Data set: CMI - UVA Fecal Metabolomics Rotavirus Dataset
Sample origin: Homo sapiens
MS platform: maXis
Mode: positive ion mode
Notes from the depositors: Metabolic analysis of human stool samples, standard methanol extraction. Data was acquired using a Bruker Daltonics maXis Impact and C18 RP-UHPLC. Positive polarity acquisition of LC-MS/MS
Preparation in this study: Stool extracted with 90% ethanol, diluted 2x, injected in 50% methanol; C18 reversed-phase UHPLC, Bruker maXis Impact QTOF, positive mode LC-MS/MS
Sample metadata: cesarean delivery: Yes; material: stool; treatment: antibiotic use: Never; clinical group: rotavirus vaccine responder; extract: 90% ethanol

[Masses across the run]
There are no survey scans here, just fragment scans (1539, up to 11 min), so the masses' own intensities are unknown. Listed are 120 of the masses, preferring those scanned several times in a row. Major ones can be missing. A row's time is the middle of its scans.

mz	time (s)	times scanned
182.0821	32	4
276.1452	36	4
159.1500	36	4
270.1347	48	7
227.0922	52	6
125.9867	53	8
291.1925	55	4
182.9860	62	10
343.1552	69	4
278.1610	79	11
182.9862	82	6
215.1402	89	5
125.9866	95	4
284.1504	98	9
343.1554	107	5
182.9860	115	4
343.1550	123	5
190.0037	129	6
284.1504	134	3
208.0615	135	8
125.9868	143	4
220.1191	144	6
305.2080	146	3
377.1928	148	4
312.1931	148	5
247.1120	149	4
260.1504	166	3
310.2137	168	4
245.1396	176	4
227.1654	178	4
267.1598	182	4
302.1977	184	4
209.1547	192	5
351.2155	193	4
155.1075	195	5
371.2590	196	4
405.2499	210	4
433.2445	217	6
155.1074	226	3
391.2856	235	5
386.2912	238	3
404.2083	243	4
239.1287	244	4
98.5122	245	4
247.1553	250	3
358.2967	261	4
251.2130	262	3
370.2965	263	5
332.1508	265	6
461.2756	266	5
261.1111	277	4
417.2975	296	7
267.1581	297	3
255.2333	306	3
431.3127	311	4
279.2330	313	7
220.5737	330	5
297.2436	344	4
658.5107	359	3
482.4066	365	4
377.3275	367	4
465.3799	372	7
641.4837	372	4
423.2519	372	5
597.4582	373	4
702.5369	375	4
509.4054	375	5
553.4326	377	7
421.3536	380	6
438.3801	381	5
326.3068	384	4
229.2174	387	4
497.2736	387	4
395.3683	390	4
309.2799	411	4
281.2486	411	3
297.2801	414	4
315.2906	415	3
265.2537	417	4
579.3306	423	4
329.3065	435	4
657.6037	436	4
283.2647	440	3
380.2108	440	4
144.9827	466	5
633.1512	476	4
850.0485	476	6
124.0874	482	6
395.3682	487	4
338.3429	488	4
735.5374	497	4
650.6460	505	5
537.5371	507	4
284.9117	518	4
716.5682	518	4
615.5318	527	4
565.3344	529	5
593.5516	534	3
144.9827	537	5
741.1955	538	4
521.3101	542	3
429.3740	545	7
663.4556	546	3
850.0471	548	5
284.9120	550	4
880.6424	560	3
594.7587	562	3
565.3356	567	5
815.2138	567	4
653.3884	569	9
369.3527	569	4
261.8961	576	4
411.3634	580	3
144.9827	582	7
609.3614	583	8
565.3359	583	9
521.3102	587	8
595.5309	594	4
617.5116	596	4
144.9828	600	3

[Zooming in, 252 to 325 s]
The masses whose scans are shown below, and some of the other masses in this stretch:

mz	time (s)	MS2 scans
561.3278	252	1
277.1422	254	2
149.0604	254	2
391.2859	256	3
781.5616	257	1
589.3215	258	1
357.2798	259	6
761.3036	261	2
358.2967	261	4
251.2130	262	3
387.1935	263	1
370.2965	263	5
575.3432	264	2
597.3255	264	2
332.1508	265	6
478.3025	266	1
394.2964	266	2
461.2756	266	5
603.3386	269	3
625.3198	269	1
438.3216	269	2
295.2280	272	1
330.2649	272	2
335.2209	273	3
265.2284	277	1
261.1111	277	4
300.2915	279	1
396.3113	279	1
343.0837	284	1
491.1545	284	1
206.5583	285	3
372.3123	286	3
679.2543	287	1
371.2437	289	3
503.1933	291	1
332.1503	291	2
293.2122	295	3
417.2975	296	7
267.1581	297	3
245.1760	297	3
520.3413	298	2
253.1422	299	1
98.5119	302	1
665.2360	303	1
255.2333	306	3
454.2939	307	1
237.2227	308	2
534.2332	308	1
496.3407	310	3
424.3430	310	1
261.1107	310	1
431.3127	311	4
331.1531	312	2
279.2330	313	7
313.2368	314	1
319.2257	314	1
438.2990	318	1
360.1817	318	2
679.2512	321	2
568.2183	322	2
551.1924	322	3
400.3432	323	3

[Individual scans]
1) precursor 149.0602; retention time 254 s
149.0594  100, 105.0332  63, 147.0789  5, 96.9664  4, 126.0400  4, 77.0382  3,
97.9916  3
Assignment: The ion is C9H9O2+.
Annotated peaks: 149.0594: C9H9O2+ (precursor); 105.0332: C7H5O+; 77.0382: C6H5+
Structure candidates, most likely first: Cinnamic acid, O=C(O)C=Cc1ccccc1 as [M+H]+ (0.06); Vinyl benzoate, C=COC(=O)c1ccccc1 as [M+H]+ (0.06); 2-Hydroxyethyl benzoate, O=C(OCCO)c1ccccc1 as [M+H-H2O]+ (0.05); 2-phenyl-1,3-dioxolan-2-ol, OC1(c2ccccc2)OCCO1 as [M+H-H2O]+ (0.03); none of these (0.80)

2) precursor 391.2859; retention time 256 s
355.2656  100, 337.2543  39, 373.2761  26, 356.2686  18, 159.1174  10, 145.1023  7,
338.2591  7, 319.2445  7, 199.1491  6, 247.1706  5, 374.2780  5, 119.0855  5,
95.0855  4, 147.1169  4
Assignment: The ion is C24H39O4+. Class: Steroids and steroid derivatives. May be an in-source fragment.
Annotated peaks: 373.2761: C24H37O3+; 355.2656: C24H35O2+; 337.2543: C24H33O+; 319.2445: C24H31+; 247.1706: C16H23O2+; 199.1491: C15H19+; 159.1174: C12H15+; 147.1169: C11H15+; 145.1023: C11H13+; 119.0855: C9H11+; 95.0855: C7H11+

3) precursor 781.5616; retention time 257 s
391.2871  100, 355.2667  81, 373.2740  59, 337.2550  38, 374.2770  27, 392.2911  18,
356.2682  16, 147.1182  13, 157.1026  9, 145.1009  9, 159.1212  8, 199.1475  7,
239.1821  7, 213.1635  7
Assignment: The ion is C48H77O8+.
Annotated peaks: 391.2871: C24H39O4+; 373.2740: C24H37O3+; 337.2550: C24H33O+; 213.1635: C16H21+; 145.1009: C11H13+

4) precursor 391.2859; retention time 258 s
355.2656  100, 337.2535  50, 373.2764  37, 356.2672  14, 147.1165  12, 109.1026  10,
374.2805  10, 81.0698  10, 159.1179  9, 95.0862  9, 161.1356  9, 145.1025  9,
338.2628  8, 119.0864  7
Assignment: The ion is C24H39O4+. Class: Steroids and steroid derivatives. May be an in-source fragment.
Annotated peaks: 373.2764: C24H37O3+; 355.2656: C24H35O2+; 337.2535: C24H33O+; 159.1179: C12H15+; 147.1165: C11H15+; 145.1025: C11H13+; 119.0864: C9H11+; 95.0862: C7H11+; 81.0698: C6H9+

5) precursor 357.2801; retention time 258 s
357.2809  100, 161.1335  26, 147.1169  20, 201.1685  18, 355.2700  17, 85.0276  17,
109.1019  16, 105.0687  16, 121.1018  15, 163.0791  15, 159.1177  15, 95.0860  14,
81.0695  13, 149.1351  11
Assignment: The ion is C24H37O2+.
Annotated peaks: 357.2809: C24H37O2+ (precursor); 161.1335: C12H17+; 159.1177: C12H15+; 147.1169: C11H15+; 121.1018: C9H13+; 109.1019: C8H13+; 95.0860: C7H11+; 81.0695: C6H9+

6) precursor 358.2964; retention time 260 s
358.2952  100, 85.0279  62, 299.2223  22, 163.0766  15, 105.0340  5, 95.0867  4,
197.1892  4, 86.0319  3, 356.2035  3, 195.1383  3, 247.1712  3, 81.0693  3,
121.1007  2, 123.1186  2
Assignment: The ion is C20H40NO4+.
Annotated peaks: 358.2952: C20H40NO4+ (precursor); 299.2223: C17H31O4+; 195.1383: C12H19O2+; 163.0766: C10H11O2+; 105.0340: C7H5O+; 95.0867: C7H11+; 85.0279: C4H5O2+; 81.0693: C6H9+

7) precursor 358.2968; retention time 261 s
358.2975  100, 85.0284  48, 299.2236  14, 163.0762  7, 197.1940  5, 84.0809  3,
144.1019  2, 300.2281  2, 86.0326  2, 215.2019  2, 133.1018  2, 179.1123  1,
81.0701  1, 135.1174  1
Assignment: [M+H]+ of CAR 13:0, C20H39NO4 (rule-based lipid annotation). Branching and the place of the chain on the backbone are not determined.
Annotated peaks: 358.2975: C20H40NO4+ (precursor); 299.2236: C17H31O4+; 163.0762: C10H11O2+; 144.1019: C7H14NO2+; 85.0284: C4H5O2+; 84.0809: C5H10N+

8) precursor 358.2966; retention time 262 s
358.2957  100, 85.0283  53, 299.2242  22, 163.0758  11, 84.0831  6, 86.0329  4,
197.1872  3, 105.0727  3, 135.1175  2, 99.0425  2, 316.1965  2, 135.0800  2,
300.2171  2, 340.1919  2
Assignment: Lipid: CAR 13:0 (C20H39NO4, [M+H]+).
Annotated peaks: 358.2957: C20H40NO4+ (precursor); 163.0758: C10H11O2+; 135.1175: C10H15+; 85.0283: C4H5O2+

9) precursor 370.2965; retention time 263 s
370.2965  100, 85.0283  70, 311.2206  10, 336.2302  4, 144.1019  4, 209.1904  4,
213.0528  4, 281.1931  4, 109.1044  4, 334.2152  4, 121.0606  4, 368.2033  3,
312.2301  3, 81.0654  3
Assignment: Fragments are those of a acylcarnitine. Mass fits CAR 14:1, C21H39NO4, as [M+H]+.
Annotated peaks: 370.2965: C21H40NO4+ (precursor); 209.1904: C14H25O+; 144.1019: C7H14NO2+; 85.0283: C4H5O2+

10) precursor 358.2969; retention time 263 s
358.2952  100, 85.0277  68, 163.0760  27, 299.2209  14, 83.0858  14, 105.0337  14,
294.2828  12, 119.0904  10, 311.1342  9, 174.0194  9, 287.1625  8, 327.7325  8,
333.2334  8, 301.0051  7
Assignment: Level 3: CAR 13:0 | C20H39NO4 | [M+H]+.
Annotated peaks: 358.2952: C20H40NO4+ (precursor); 163.0760: C10H11O2+; 105.0337: C7H5O+; 85.0277: C4H5O2+; 83.0858: C6H11+

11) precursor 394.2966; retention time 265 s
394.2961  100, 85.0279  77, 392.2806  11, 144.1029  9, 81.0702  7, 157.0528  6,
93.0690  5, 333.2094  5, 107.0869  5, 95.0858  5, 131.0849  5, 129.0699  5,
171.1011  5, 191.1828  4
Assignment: The ion is C23H40NO4+.
Annotated peaks: 394.2961: C23H40NO4+ (precursor); 171.1011: C9H15O3+; 144.1029: C7H14NO2+; 131.0849: C10H11+; 129.0699: C10H9+; 95.0858: C7H11+; 85.0279: C4H5O2+; 81.0702: C6H9+

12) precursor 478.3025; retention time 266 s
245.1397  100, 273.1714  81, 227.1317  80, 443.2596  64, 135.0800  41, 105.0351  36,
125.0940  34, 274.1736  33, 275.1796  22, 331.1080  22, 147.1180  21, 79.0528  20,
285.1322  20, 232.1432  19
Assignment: Best ion formula, uncertain: C23H44NO9+. This ion alone may not settle the call.

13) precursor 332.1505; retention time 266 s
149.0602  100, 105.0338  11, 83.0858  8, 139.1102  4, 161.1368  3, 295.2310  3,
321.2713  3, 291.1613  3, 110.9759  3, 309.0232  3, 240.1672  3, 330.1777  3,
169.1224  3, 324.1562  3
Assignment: The ion is C18H22NO5+.
Annotated peaks: 149.0602: C9H9O2+; 105.0338: C7H5O+; 83.0858: C6H11+

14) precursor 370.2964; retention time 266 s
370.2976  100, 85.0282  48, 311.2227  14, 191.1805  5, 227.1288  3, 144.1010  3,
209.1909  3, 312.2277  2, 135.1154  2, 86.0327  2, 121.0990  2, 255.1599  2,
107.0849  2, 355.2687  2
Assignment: Fragments are those of a acylcarnitine. Mass fits CAR 14:1, C21H39NO4, as [M+H]+. The chain is known only by its carbons and double bonds.
Annotated peaks: 370.2976: C21H40NO4+ (precursor); 311.2227: C18H31O4+; 227.1288: C12H19O4+; 209.1909: C14H25O+; 191.1805: C14H23+; 85.0282: C4H5O2+

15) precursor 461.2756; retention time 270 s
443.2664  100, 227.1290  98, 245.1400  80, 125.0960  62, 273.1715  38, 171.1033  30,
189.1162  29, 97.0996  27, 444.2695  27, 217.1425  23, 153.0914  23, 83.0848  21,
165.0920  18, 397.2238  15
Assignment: Ion C23H41O9+, likely [M+H]+ of C23H40O9; structure open.
Annotated peaks: 443.2664: C23H39O8+; 397.2238: C21H33O7+; 273.1715: C14H25O5+; 245.1400: C12H21O5+; 227.1290: C12H19O4+; 165.0920: C10H13O2+; 153.0914: C9H13O2+; 125.0960: C8H13O+; 83.0848: C6H11+

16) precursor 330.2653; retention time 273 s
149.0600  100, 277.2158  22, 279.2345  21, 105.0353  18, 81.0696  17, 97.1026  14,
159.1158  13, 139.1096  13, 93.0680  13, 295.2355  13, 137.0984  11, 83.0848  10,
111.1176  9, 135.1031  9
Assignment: The ion is C18H36NO4+.
Annotated peaks: 277.2158: C18H29O2+; 149.0600: C9H9O2+; 111.1176: C8H15+; 83.0848: C6H11+; 81.0696: C6H9+

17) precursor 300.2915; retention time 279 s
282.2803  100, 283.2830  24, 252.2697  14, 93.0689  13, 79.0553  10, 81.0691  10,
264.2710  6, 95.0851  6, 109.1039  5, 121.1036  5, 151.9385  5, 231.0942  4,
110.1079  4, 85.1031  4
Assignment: Ion C18H38NO2+, likely [M+H]+ of C18H37NO2; structure open.
Annotated peaks: 282.2803: C18H36NO+; 252.2697: C17H34N+; 95.0851: C7H11+; 79.0553: C6H7+

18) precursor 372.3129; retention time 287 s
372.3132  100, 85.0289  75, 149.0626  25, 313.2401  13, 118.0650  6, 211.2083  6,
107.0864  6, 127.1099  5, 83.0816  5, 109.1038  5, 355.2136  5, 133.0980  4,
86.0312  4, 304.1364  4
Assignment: The ion is C21H42NO4+.
Annotated peaks: 372.3132: C21H42NO4+ (precursor); 118.0650: C8H8N+; 107.0864: C8H11+; 85.0289: C4H5O2+

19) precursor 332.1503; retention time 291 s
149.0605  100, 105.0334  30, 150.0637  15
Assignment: [M+NH4]+ of C18H18O5: Diethylene glycol dibenzoate, O=C(OCCOCCOC(=O)c1ccccc1)c1ccccc1. Class: Benzene and substituted derivatives.
Annotated peaks: 149.0605: C9H9O2+; 105.0334: C7H5O+ benzoyl
Structure candidates for C18H18O5 [M+NH4]+, most likely first: Diethylene glycol dibenzoate, O=C(OCCOCCOC(=O)c1ccccc1)c1ccccc1 (0.97); none of these (0.03)

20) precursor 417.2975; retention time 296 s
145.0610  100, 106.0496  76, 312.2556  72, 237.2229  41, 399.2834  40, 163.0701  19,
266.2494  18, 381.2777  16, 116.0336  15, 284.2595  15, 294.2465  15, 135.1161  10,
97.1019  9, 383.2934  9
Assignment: Ion C21H41N2O6+, likely [M+H]+ of C21H40N2O6; structure open.
Annotated peaks: 381.2777: C21H37N2O4+; 312.2556: C18H34NO3+; 284.2595: C17H34NO2+; 266.2494: C17H32NO+; 237.2229: C16H29O+; 145.0610: C5H9N2O3+; 116.0336: C4H6NO3+; 106.0496: C3H8NO3+; 97.1019: C7H13+
Structure candidates for C21H40N2O6 [M+H]+, most likely first: CCCCCCCCCCCCCC(O)CC(=O)NCC(=O)NC(CO)C(=O)O (in silico) (0.15); CC(C)CCCCCCCCCCC(O)CC(=O)NCC(=O)NC(CO)C(=O)O (in silico) (0.06); none of these (0.79)

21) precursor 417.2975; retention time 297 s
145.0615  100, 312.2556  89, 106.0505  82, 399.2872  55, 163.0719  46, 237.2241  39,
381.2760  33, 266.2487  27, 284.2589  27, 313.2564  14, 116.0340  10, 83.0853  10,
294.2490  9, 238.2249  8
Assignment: Ion C21H41N2O6+, likely [M+H]+ of C21H40N2O6; structure open.
Annotated peaks: 399.2872: C21H39N2O5+; 381.2760: C21H37N2O4+; 312.2556: C18H34NO3+; 284.2589: C17H34NO2+; 266.2487: C17H32NO+; 163.0719: C5H11N2O4+; 145.0615: C5H9N2O3+; 116.0340: C4H6NO3+; 106.0505: C3H8NO3+; 83.0853: C6H11+
Structure candidates for C21H40N2O6 [M+H]+, most likely first: CCCCCCCCCCCCCC(O)CC(=O)NCC(=O)NC(CO)C(=O)O (in silico) (0.15); CC(C)CCCCCCCCCCC(O)CC(=O)NCC(=O)NC(CO)C(=O)O (in silico) (0.06); none of these (0.79)

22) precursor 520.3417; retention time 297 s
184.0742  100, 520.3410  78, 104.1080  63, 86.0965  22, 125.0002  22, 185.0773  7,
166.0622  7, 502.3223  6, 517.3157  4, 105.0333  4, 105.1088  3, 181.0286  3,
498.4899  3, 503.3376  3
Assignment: lysophosphatidylcholine; LPC 18:2; C26H50NO7P; [M+H]+.
Annotated peaks: 520.3410: C26H51NO7P+ (precursor); 184.0742: C5H15NO4P+; 125.0002: C2H6O4P+; 104.1080: C5H14NO+; 86.0965: C5H12N+

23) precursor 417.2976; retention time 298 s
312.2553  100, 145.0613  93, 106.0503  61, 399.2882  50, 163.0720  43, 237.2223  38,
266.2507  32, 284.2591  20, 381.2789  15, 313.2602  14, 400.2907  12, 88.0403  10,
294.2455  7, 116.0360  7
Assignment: Ion C21H41N2O6+, likely [M+H]+ of C21H40N2O6; structure open.
Annotated peaks: 399.2882: C21H39N2O5+; 312.2553: C18H34NO3+; 284.2591: C17H34NO2+; 237.2223: C16H29O+; 163.0720: C5H11N2O4+; 145.0613: C5H9N2O3+; 106.0503: C3H8NO3+; 88.0403: C3H6NO2+
Structure candidates for C21H40N2O6 [M+H]+, most likely first: CCCCCCCCCCCCCC(O)CC(=O)NCC(=O)NC(CO)C(=O)O (in silico) (0.15); CC(C)CCCCCCCCCCC(O)CC(=O)NCC(=O)NC(CO)C(=O)O (in silico) (0.06); none of these (0.79)

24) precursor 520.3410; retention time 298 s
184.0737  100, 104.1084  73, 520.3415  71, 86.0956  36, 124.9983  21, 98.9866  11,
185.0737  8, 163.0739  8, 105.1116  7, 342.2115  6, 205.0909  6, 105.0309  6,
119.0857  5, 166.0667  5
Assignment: lysophosphatidylcholine; LPC 18:2; C26H50NO7P; [M+H]+.
Annotated peaks: 520.3415: C26H51NO7P+ (precursor); 184.0737: C5H15NO4P+; 119.0857: C9H11+

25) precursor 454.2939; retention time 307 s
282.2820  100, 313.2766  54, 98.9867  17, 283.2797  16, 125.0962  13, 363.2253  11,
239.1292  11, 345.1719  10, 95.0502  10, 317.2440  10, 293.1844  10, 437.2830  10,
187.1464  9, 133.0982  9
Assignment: lysophosphatidylethanolamine; LPE 16:0; C21H44NO7P; [M+H]+.
Annotated peaks: 239.1292: C13H19O4+; 125.0962: C8H13O+; 95.0502: C6H7O+

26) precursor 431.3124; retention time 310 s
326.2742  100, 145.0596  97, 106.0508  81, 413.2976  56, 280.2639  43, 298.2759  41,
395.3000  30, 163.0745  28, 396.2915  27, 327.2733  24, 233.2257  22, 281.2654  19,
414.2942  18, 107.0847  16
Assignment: By mass alone: 106.0508 C3H8NO3+.

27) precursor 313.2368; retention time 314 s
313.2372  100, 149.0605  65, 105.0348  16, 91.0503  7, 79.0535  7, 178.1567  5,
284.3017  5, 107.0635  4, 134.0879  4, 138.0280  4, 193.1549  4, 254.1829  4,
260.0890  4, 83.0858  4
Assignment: By mass alone: 83.0858 C6H11+.

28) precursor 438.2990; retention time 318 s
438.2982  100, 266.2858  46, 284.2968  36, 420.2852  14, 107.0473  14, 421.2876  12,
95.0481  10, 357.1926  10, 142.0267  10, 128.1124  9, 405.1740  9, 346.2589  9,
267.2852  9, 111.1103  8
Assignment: Candidate ion formulas, none certain: C23H40N3O5+, score 0.43.

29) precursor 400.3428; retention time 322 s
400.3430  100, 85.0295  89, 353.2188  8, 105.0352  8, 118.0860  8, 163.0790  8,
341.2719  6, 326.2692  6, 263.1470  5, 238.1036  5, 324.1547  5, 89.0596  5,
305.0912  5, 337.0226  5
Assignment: The ion is C23H46NO4+.
Annotated peaks: 400.3430: C23H46NO4+ (precursor); 326.2692: C19H36NO3+; 118.0860: C5H12NO2+; 85.0295: C4H5O2+

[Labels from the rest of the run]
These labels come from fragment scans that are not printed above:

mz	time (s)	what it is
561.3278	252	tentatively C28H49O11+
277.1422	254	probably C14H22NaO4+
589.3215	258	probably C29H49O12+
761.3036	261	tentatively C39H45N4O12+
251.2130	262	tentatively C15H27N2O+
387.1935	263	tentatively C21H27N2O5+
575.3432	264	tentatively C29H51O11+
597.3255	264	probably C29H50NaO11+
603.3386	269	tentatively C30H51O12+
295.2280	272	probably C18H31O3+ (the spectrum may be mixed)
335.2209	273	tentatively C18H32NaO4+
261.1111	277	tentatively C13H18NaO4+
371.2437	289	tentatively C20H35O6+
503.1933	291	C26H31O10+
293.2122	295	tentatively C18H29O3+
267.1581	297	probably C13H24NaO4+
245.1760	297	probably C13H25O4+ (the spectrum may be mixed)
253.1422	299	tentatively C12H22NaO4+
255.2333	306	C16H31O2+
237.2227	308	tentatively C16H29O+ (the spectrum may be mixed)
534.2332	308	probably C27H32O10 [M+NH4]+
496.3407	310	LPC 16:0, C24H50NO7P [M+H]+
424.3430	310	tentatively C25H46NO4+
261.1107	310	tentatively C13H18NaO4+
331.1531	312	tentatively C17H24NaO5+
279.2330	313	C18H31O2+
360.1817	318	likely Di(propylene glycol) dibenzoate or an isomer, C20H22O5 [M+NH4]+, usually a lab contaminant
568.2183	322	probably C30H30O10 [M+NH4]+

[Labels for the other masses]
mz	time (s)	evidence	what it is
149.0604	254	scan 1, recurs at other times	C9H9O2+ (perhaps background, or a peak's tail)
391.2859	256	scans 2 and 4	C24H39O4+
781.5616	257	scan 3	C48H77O8+
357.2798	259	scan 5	C24H37O2+
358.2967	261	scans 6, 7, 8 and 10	CAR 13:0, C20H39NO4 [M+H]+
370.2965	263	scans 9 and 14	CAR 14:1, C21H39NO4 [M+H]+
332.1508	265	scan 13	C18H22NO5+
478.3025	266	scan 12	tentatively C23H44NO9+
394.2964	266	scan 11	C23H40NO4+
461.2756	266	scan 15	probably C23H40O9 [M+H]+
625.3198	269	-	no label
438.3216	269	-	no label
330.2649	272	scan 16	C18H36NO4+
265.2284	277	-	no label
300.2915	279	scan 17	probably C18H37NO2 [M+H]+
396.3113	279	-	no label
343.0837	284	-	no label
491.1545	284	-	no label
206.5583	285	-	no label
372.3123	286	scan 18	C21H42NO4+
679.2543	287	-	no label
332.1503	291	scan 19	Diethylene glycol dibenzoate, C18H18O5 [M+NH4]+, usually a lab contaminant
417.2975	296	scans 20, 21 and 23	probably C21H40N2O6 [M+H]+
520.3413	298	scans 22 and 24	LPC 18:2, C26H50NO7P [M+H]+
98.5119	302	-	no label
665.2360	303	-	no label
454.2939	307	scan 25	LPE 16:0, C21H44NO7P [M+H]+
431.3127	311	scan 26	no label
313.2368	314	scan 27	no label
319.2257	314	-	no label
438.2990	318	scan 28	no label
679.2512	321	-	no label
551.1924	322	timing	probably [M+H]+ of the molecule that gives 568.2183 (C30H30O10)
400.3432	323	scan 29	C23H46NO4+

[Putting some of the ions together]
- At 322 s, 2 masses probably come from one molecule, C30H30O10: 568.2183 [M+NH4]+ and 551.1924 [M+H]+.